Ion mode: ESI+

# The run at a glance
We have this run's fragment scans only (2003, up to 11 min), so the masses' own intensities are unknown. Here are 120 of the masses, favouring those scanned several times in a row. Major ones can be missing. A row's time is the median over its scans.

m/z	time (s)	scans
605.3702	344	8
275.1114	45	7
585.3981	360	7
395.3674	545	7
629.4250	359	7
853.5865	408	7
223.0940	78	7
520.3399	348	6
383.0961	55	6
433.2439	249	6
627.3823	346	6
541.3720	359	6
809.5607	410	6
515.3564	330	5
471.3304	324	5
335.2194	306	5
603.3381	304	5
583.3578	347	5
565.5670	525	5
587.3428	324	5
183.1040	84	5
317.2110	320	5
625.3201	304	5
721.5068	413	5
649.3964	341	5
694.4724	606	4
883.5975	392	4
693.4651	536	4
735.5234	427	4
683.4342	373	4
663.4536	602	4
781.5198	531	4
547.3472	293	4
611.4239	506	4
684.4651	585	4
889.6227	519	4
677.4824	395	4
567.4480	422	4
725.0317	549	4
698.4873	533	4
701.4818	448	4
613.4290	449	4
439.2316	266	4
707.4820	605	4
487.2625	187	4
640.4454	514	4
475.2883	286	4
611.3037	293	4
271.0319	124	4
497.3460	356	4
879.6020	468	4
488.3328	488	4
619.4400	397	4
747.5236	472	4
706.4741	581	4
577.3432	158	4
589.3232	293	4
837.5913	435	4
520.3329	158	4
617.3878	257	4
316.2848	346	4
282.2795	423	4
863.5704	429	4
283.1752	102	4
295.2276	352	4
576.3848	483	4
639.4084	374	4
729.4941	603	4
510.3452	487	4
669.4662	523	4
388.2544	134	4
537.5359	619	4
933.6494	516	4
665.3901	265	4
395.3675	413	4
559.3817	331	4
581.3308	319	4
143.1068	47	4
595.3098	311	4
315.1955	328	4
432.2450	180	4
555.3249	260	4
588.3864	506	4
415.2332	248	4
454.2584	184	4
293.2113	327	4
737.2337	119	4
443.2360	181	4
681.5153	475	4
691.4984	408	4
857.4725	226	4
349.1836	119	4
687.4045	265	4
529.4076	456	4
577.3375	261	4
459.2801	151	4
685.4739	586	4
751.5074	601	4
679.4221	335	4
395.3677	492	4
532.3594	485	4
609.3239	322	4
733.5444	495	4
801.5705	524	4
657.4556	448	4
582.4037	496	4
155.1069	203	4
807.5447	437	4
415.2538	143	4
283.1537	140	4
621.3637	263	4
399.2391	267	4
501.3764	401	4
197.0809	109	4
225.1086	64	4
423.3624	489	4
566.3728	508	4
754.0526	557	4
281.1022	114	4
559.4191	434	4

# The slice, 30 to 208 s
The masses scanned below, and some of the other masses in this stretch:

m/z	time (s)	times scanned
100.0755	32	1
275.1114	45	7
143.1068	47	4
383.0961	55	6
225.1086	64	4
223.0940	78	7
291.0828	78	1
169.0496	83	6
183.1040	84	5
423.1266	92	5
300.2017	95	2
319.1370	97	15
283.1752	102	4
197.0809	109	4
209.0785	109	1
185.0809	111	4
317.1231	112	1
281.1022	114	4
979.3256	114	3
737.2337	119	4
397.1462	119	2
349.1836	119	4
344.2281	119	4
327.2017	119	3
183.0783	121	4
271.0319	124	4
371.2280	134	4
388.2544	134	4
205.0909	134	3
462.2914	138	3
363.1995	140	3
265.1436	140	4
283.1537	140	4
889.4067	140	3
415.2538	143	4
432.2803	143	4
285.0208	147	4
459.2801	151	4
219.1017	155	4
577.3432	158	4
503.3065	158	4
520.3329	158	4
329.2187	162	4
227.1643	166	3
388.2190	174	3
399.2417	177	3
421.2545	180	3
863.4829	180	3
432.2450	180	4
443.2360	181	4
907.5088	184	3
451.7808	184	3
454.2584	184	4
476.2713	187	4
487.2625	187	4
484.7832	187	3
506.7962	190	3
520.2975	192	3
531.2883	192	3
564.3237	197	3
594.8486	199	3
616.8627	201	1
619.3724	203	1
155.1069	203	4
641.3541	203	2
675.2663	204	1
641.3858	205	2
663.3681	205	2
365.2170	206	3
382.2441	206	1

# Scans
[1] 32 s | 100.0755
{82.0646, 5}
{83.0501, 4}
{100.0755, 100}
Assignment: Ion formula C5H10NO+; adduct and structure open. This scan alone may not settle the call.
Annotated peaks:
  82.0646 C5H8N+ (H2O lost)
  100.0755 precursor
Candidates for C5H9NO [M+H]+, with the chance of each:
  1-ethanimidoylcyclopropan-1-ol, CC(=N)C1(O)CC1 (0.12)
  4-aminopent-4-en-2-one, C=C(N)CC(C)=O (0.05)
  4-iminopent-1-en-2-ol, C=C(O)CC(C)=N (0.04)
  4-aminopent-3-en-2-one, CC(=O)C=C(C)N (0.03)
  something else (0.76)

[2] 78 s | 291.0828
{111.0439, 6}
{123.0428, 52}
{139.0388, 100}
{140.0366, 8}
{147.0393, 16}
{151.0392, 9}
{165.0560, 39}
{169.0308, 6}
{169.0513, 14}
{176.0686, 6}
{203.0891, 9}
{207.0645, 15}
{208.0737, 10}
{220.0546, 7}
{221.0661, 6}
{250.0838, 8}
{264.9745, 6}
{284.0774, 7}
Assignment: Small ions: 139.0388 C7H7O3+, 111.0439 C6H7O2+.

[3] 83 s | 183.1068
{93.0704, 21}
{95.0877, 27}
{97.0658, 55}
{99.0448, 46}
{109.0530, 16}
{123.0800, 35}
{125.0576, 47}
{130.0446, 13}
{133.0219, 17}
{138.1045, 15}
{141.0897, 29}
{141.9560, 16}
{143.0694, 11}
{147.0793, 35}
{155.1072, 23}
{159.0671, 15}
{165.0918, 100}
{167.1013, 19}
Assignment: No annotation.

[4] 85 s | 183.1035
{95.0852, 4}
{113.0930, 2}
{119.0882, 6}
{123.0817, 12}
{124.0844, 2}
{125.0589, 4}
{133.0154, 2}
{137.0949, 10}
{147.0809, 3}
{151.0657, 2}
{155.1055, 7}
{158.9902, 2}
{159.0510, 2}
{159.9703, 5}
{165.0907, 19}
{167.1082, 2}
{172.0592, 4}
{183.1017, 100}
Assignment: Precursor loses C2H4O2 to 123.0817, CH2O2 + H2O to 119.0882.

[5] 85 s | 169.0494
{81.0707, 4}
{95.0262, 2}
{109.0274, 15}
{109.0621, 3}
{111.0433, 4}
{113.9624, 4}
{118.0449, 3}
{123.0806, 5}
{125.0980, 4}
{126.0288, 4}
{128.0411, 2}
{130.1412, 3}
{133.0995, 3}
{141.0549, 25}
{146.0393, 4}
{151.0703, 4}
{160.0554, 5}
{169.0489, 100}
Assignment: C8H9O4+; most likely C8H8O4 as [M+H]+. No structure assigned.
Annotated peaks:
  81.0707 C6H9+ (C2O4 lost)
  109.0274 C6H5O2+ (C2H4O2 lost)
  111.0433 C6H7O2+ (C2H2O2 lost)
  141.0549 C7H9O3+ (CO lost)
  169.0489 precursor
Candidates for C8H8O4 [M+H]+, with the chance of each:
  2,6-Dimethoxyquinone, COC1=CC(=O)C=C(OC)C1=O (0.06)
  3-hydroxy-4-methoxy-6-oxocyclohexa-2,4-diene-1-carbaldehyde, COC1=CC(=O)C(C=O)C=C1O (0.06)
  (2-hydroxy-4-methoxyphenyl) formate, COc1ccc(OC=O)c(O)c1 (0.03)
  something else (0.85)

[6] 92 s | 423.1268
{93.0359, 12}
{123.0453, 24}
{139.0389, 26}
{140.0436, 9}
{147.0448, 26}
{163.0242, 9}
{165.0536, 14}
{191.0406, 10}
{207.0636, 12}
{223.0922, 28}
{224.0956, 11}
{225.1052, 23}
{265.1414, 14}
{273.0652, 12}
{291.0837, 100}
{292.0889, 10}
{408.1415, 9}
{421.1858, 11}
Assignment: Best ion formula, uncertain: C20H23O10+.

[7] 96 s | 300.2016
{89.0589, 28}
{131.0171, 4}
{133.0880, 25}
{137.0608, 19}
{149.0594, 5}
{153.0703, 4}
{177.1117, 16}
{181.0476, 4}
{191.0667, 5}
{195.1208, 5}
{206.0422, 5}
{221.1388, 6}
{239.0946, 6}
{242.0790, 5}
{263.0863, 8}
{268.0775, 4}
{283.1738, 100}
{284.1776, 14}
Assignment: Best ion formula, uncertain: C12H30NO7+. This scan alone may not settle the call.
Annotated peaks:
  89.0589 C4H9O2+
  149.0594 C9H9O2+
  221.1388 C10H21O5+
  283.1738 C12H27O7+ (NH3 lost)

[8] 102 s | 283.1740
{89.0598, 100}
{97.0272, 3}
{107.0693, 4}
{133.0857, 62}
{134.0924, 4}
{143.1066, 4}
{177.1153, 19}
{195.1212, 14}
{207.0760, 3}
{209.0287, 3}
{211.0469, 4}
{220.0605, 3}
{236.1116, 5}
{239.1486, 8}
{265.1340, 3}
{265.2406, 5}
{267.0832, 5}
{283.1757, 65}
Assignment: Tentatively Hexaethylene glycol, OCCOCCOCCOCCOCCOCCO (C12H26O7, [M+H]+). This scan alone may not settle the call.
Annotated peaks:
  89.0598 C4H9O2+
  133.0857 C6H13O3+
  143.1066 C8H15O2+
  239.1486 C10H23O6+ (C2H4O lost)
  283.1757 precursor
Candidates for C12H26O7 [M+H]+, with the chance of each:
  Hexaethylene glycol, OCCOCCOCCOCCOCCOCCO (0.54)
  something else (0.46)

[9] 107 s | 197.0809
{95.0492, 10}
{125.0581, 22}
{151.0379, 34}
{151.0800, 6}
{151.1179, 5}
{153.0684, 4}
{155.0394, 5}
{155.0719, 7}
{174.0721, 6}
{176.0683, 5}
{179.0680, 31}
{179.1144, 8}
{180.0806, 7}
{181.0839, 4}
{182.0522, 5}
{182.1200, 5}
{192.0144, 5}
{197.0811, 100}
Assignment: Ion formula C10H13O4+; adduct and structure open.

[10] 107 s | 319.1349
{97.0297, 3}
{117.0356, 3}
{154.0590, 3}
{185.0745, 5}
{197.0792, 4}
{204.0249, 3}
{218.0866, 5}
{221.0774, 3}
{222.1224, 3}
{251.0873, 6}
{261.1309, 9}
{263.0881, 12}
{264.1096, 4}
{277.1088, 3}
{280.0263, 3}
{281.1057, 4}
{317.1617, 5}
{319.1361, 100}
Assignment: Best ion formula, uncertain: C12H24NaO8+. This scan alone may not settle the call.

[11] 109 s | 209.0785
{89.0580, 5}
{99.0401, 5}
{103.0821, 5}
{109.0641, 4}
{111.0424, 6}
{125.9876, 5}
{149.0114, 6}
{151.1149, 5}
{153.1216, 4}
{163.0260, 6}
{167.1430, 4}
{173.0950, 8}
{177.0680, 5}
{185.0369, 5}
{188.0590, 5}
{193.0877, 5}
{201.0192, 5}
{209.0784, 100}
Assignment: Best ion formula, uncertain: C9H14NaO4+. This scan alone may not settle the call.

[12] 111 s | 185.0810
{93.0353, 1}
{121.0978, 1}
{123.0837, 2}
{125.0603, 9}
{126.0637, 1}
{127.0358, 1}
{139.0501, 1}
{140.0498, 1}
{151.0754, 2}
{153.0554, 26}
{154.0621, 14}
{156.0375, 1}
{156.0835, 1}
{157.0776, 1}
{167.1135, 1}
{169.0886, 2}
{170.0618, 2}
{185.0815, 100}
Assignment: Ion formula C9H13O4+; adduct and structure open. This scan alone may not settle the call.

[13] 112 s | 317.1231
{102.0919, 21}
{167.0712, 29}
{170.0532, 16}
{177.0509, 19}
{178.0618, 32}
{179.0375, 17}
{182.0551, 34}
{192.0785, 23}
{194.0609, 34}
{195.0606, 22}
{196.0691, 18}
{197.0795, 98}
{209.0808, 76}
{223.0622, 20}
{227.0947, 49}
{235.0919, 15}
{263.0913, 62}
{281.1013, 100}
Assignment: Ion formula C14H21O8+; adduct and structure open. This scan alone may not settle the call.

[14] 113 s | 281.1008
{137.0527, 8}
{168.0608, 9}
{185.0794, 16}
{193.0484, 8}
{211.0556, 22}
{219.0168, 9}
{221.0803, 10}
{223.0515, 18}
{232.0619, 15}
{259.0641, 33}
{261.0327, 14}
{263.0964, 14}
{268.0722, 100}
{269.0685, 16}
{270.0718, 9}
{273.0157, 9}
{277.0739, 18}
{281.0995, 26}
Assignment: Best ion formula, uncertain: C14H17O6+. This scan alone may not settle the call. Much of the strong signal is not assigned to this ion.

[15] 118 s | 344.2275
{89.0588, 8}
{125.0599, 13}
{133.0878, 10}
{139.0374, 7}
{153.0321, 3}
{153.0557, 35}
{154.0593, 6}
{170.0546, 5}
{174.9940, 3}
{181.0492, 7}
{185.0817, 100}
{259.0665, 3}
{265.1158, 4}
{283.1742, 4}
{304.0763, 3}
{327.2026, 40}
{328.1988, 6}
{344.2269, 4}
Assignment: Best ion formula, uncertain: C14H34NO8+. This scan alone may not settle the call.

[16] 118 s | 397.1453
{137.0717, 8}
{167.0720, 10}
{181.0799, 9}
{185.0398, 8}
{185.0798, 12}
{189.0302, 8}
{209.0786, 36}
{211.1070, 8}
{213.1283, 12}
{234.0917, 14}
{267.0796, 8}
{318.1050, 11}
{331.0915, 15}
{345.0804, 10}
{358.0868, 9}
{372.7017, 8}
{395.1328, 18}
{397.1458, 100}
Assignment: Best ion formula, uncertain: C17H26NaO9+. This scan alone may not settle the call.

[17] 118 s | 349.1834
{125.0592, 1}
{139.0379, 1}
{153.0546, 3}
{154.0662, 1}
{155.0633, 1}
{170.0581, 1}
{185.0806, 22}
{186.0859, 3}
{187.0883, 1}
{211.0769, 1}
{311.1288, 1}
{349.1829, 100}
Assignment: Tentatively heptaethylene glycol, OCCOCCOCCOCCOCCOCCOCCO (C14H30O8, [M+Na]+). This ion alone may not settle the call.
Annotated peaks:
  125.0592 C7H9O2+
  153.0546 C8H9O3+
  185.0806 C9H13O4+
  349.1829 precursor

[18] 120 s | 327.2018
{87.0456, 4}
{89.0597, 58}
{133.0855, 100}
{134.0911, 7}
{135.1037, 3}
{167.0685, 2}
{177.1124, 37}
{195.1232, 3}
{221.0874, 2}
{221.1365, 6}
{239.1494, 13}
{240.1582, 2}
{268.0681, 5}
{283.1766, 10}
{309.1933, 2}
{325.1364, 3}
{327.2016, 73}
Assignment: Appears at about the same time as scan 17, and together they fit one molecule, C14H30O8, as [M+Na]+ there and [M+H]+ here. heptaethylene glycol, OCCOCCOCCOCCOCCOCCOCCO; C14H30O8, [M+H]+. No standard was run.
Annotated peaks:
  89.0597 C4H9O2+ (*CCOCCO)
  133.0855 C6H13O3+ (*CCOCCOCCO)
  177.1124 C8H17O4+ (*CCOCCOCCOCCO)
  239.1494 C10H23O6+ (*OCCOCCOCCOCCOCCO)
  327.2016 precursor
Candidates for C14H30O8 [M+H]+, with the chance of each:
  heptaethylene glycol, OCCOCCOCCOCCOCCOCCOCCO (0.94)
  something else (0.06)

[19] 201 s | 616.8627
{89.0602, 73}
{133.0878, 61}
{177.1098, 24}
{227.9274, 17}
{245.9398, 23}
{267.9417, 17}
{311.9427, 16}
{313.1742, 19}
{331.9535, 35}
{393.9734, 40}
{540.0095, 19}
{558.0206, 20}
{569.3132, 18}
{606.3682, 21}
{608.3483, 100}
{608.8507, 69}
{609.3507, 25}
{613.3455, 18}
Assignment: Likely inorganic or metal-containing ion. This scan alone may not settle the call.

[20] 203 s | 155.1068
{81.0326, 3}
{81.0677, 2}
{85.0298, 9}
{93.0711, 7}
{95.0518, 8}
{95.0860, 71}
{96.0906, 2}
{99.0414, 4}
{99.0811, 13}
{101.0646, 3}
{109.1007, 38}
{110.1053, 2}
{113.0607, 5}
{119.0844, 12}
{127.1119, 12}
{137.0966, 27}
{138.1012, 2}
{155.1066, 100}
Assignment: C9H15O2+; most likely C9H14O2 as [M+H]+. No structure assigned. This scan alone may not settle the call.
Annotated peaks:
  81.0326 C5H5O+ (C4H10O lost)
  95.0860 C7H11+ (C2H4O2 lost)
  99.0811 C6H11O+ (C3H4O lost)
  109.1007 C8H13+ (CH2O2 lost)
  119.0844 C9H11+ (2 H2O lost)
  127.1119 C8H15O+ (CO lost)
  137.0966 C9H13O+ (H2O lost)
  155.1066 precursor
Candidates for C9H14O2 [M+H]+, with the chance of each:
  Octahydrocoumarin, trans-(-)-, O=C1CCC2CCCCC2O1 (0.30)
  5-pent-1-enyloxolan-2-one, CCCC=CC1CCC(=O)O1 (0.16)
  5-(3-methylbut-1-enyl)oxolan-2-one, CC(C)C=CC1CCC(=O)O1 (0.04)
  5-(2,2-dimethylcyclopropyl)oxolan-2-one, CC1(C)CC1C1CCC(=O)O1 (0.03)
  something else (0.47)

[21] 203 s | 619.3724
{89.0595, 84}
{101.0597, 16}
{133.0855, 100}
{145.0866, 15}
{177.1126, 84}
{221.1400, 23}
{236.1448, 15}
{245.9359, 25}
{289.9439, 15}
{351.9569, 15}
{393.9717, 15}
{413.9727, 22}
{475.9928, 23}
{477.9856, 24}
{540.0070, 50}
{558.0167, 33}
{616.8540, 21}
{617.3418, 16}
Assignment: Small ions: 133.0855 C6H13O3+, 101.0597 C5H9O2+, 89.0595 C4H9O2+.

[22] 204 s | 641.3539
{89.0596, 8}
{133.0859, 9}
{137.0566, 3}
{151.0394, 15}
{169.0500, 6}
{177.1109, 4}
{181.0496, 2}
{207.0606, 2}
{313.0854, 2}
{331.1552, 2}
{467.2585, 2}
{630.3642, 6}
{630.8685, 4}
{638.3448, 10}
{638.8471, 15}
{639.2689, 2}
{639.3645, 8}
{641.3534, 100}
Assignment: Small ions: 133.0859 C6H13O3+, 89.0596 C4H9O2+.

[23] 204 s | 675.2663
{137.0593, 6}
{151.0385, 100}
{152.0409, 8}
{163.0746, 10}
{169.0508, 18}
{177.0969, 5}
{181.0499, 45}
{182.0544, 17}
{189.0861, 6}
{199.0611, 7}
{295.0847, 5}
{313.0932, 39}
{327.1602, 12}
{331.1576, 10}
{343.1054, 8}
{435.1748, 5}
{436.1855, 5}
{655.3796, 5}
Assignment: Best ion formula, uncertain: C34H43O14+. This scan alone may not settle the call.
Annotated peaks:
  137.0593 C8H9O2+
  151.0385 C8H7O3+
  163.0746 C10H11O2+
  181.0499 C9H9O4+
Candidates for C34H42O14 [M+H]+, with the chance of each:
  COc1cc(CC(CO)C(CO)Cc2ccc(OC3OC(COC(=O)c4ccc(O)c(OC)c4)C(O)C(O)C3O)c(OC)c2)ccc1O (0.15)
  something else (0.85)

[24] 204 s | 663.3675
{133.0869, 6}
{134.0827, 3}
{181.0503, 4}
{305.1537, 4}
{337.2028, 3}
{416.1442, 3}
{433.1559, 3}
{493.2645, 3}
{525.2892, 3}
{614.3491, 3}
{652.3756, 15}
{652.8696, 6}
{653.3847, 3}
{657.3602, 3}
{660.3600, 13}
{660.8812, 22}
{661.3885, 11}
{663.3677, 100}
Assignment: Best ion formula, uncertain: C34H56NaO11+. This ion alone may not settle the call.

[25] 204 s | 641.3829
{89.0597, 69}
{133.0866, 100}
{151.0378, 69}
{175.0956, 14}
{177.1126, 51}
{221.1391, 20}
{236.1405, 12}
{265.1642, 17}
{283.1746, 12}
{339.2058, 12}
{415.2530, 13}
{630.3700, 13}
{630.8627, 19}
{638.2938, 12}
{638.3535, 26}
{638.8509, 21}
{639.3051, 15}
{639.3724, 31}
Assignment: Small ions: 89.0597 C4H9O2+.

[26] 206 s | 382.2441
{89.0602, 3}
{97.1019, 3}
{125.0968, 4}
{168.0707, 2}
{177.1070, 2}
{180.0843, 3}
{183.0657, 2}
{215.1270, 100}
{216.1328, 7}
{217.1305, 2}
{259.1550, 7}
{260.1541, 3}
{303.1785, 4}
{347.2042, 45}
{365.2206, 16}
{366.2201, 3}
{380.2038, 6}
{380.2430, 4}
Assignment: C17H36NO8+; most likely C17H32O8 as [M+NH4]+. No structure assigned. Much of the strong signal is not assigned to this ion.

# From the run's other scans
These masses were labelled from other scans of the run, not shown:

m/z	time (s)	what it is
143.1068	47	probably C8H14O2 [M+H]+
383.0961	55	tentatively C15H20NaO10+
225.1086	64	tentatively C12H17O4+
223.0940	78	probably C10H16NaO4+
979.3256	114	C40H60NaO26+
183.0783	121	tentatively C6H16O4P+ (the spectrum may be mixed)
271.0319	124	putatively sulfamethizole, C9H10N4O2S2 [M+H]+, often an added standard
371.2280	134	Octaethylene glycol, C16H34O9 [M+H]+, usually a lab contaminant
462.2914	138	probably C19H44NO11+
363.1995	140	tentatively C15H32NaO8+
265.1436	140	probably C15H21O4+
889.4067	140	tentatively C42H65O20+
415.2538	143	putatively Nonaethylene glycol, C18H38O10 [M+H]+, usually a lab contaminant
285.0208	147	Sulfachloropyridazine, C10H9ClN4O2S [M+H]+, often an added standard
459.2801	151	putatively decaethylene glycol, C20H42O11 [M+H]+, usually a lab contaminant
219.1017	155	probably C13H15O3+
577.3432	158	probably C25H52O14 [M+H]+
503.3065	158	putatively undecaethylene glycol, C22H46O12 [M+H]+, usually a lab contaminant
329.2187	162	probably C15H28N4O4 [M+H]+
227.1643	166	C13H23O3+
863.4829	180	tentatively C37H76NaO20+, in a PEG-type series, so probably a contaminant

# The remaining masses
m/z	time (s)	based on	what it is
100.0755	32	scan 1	probably C5H10NO+
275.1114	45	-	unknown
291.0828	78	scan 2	unknown
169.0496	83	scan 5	probably C8H8O4 [M+H]+
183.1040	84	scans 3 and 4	unknown
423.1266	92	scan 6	tentatively C20H23O10+
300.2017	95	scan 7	tentatively C12H30NO7+
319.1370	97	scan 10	tentatively C12H24NaO8+
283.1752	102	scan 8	tentatively Hexaethylene glycol, C12H26O7 [M+H]+, usually a lab contaminant
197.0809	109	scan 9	probably C10H13O4+
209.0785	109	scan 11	tentatively C9H14NaO4+
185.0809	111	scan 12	probably C9H13O4+
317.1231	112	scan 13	probably C14H21O8+
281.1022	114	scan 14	tentatively C14H17O6+ (the spectrum may be mixed)
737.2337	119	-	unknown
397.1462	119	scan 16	tentatively C17H26NaO9+
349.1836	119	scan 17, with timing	probably [M+Na]+ of the molecule that gives 327.2017 (heptaethylene glycol), usually a lab contaminant
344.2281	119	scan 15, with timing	probably [M+NH4]+ of the molecule that gives 327.2017 (heptaethylene glycol), usually a lab contaminant
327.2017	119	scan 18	heptaethylene glycol, C14H30O8 [M+H]+, usually a lab contaminant
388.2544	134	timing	probably [M+NH4]+ of the molecule that gives 371.2280 (Octaethylene glycol), usually a lab contaminant
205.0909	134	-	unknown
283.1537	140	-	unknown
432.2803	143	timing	probably [M+NH4]+ of the molecule that gives 415.2538 (putatively Nonaethylene glycol), usually a lab contaminant
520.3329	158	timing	probably [M+NH4]+ of the molecule that gives 503.3065 (putatively undecaethylene glycol), usually a lab contaminant
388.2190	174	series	probably a PEG-type polymer or detergent, one of a series 44.026 Da apart in neutral mass
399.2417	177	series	probably a PEG-type polymer or detergent, one of a series 44.026 Da apart in neutral mass
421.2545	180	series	probably a PEG-type polymer or detergent, one of a series 44.026 Da apart in neutral mass
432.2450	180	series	probably a PEG-type polymer or detergent, one of a series 44.026 Da apart in neutral mass
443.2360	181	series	probably a PEG-type polymer or detergent, one of a series 44.026 Da apart in neutral mass
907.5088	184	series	probably a PEG-type polymer or detergent, one of a series 44.026 Da apart in neutral mass
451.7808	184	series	probably a PEG-type polymer or detergent, one of a series 44.026 Da apart in neutral mass
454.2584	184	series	probably a PEG-type polymer or detergent, one of a series 44.026 Da apart in neutral mass
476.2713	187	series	probably a PEG-type polymer or detergent, one of a series 44.026 Da apart in neutral mass
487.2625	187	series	probably a PEG-type polymer or detergent, one of a series 44.026 Da apart in neutral mass
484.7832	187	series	probably a PEG-type polymer or detergent, one of a series 44.026 Da apart in neutral mass
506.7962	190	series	probably a PEG-type polymer or detergent, one of a series 44.026 Da apart in neutral mass
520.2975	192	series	probably a PEG-type polymer or detergent, one of a series 44.026 Da apart in neutral mass
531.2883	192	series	probably a PEG-type polymer or detergent, one of a series 44.026 Da apart in neutral mass
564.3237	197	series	probably a PEG-type polymer or detergent, one of a series 44.026 Da apart in neutral mass
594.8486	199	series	probably a PEG-type polymer or detergent, one of a series 44.026 Da apart in neutral mass
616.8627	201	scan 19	probably an inorganic or metal-containing ion, in a PEG-type series, so probably a contaminant
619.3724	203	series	probably a PEG-type polymer or detergent, one of a series 44.026 Da apart in neutral mass
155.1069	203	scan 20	probably C9H14O2 [M+H]+
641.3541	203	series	probably a PEG-type polymer or detergent, one of a series 44.026 Da apart in neutral mass
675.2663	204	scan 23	tentatively C34H43O14+
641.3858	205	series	probably a PEG-type polymer or detergent, one of a series 44.026 Da apart in neutral mass
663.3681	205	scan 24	tentatively C34H56NaO11+, in a PEG-type series, so probably a contaminant
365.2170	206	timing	probably [M+H]+ of the molecule that gives 382.2441 (C17H32O8), in a PEG-type series, so probably a contaminant
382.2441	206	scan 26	probably C17H32O8 [M+NH4]+ (the spectrum may be mixed), in a PEG-type series, so probably a contaminant

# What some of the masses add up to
- At 119 s, 3 masses probably come from one molecule, heptaethylene glycol (C14H30O8), usually a lab contaminant: 327.2017 [M+H]+, 349.1836 [M+Na]+ and 344.2281 [M+NH4]+.
- At 134 s, 2 masses probably come from one molecule, Octaethylene glycol (C16H34O9), usually a lab contaminant: 371.2280 [M+H]+ and 388.2544 [M+NH4]+.
- At 143 s, 2 masses probably come from one molecule, putatively Nonaethylene glycol (C18H38O10), usually a lab contaminant: 415.2538 [M+H]+ and 432.2803 [M+NH4]+.
- At 158 s, 2 masses probably come from one molecule, putatively undecaethylene glycol (C22H46O12), usually a lab contaminant: 503.3065 [M+H]+ and 520.3329 [M+NH4]+.
- At 206 s, 2 masses probably come from one molecule, C17H32O8, in a PEG-type series, so probably a contaminant: 382.2441 [M+NH4]+ and 365.2170 [M+H]+.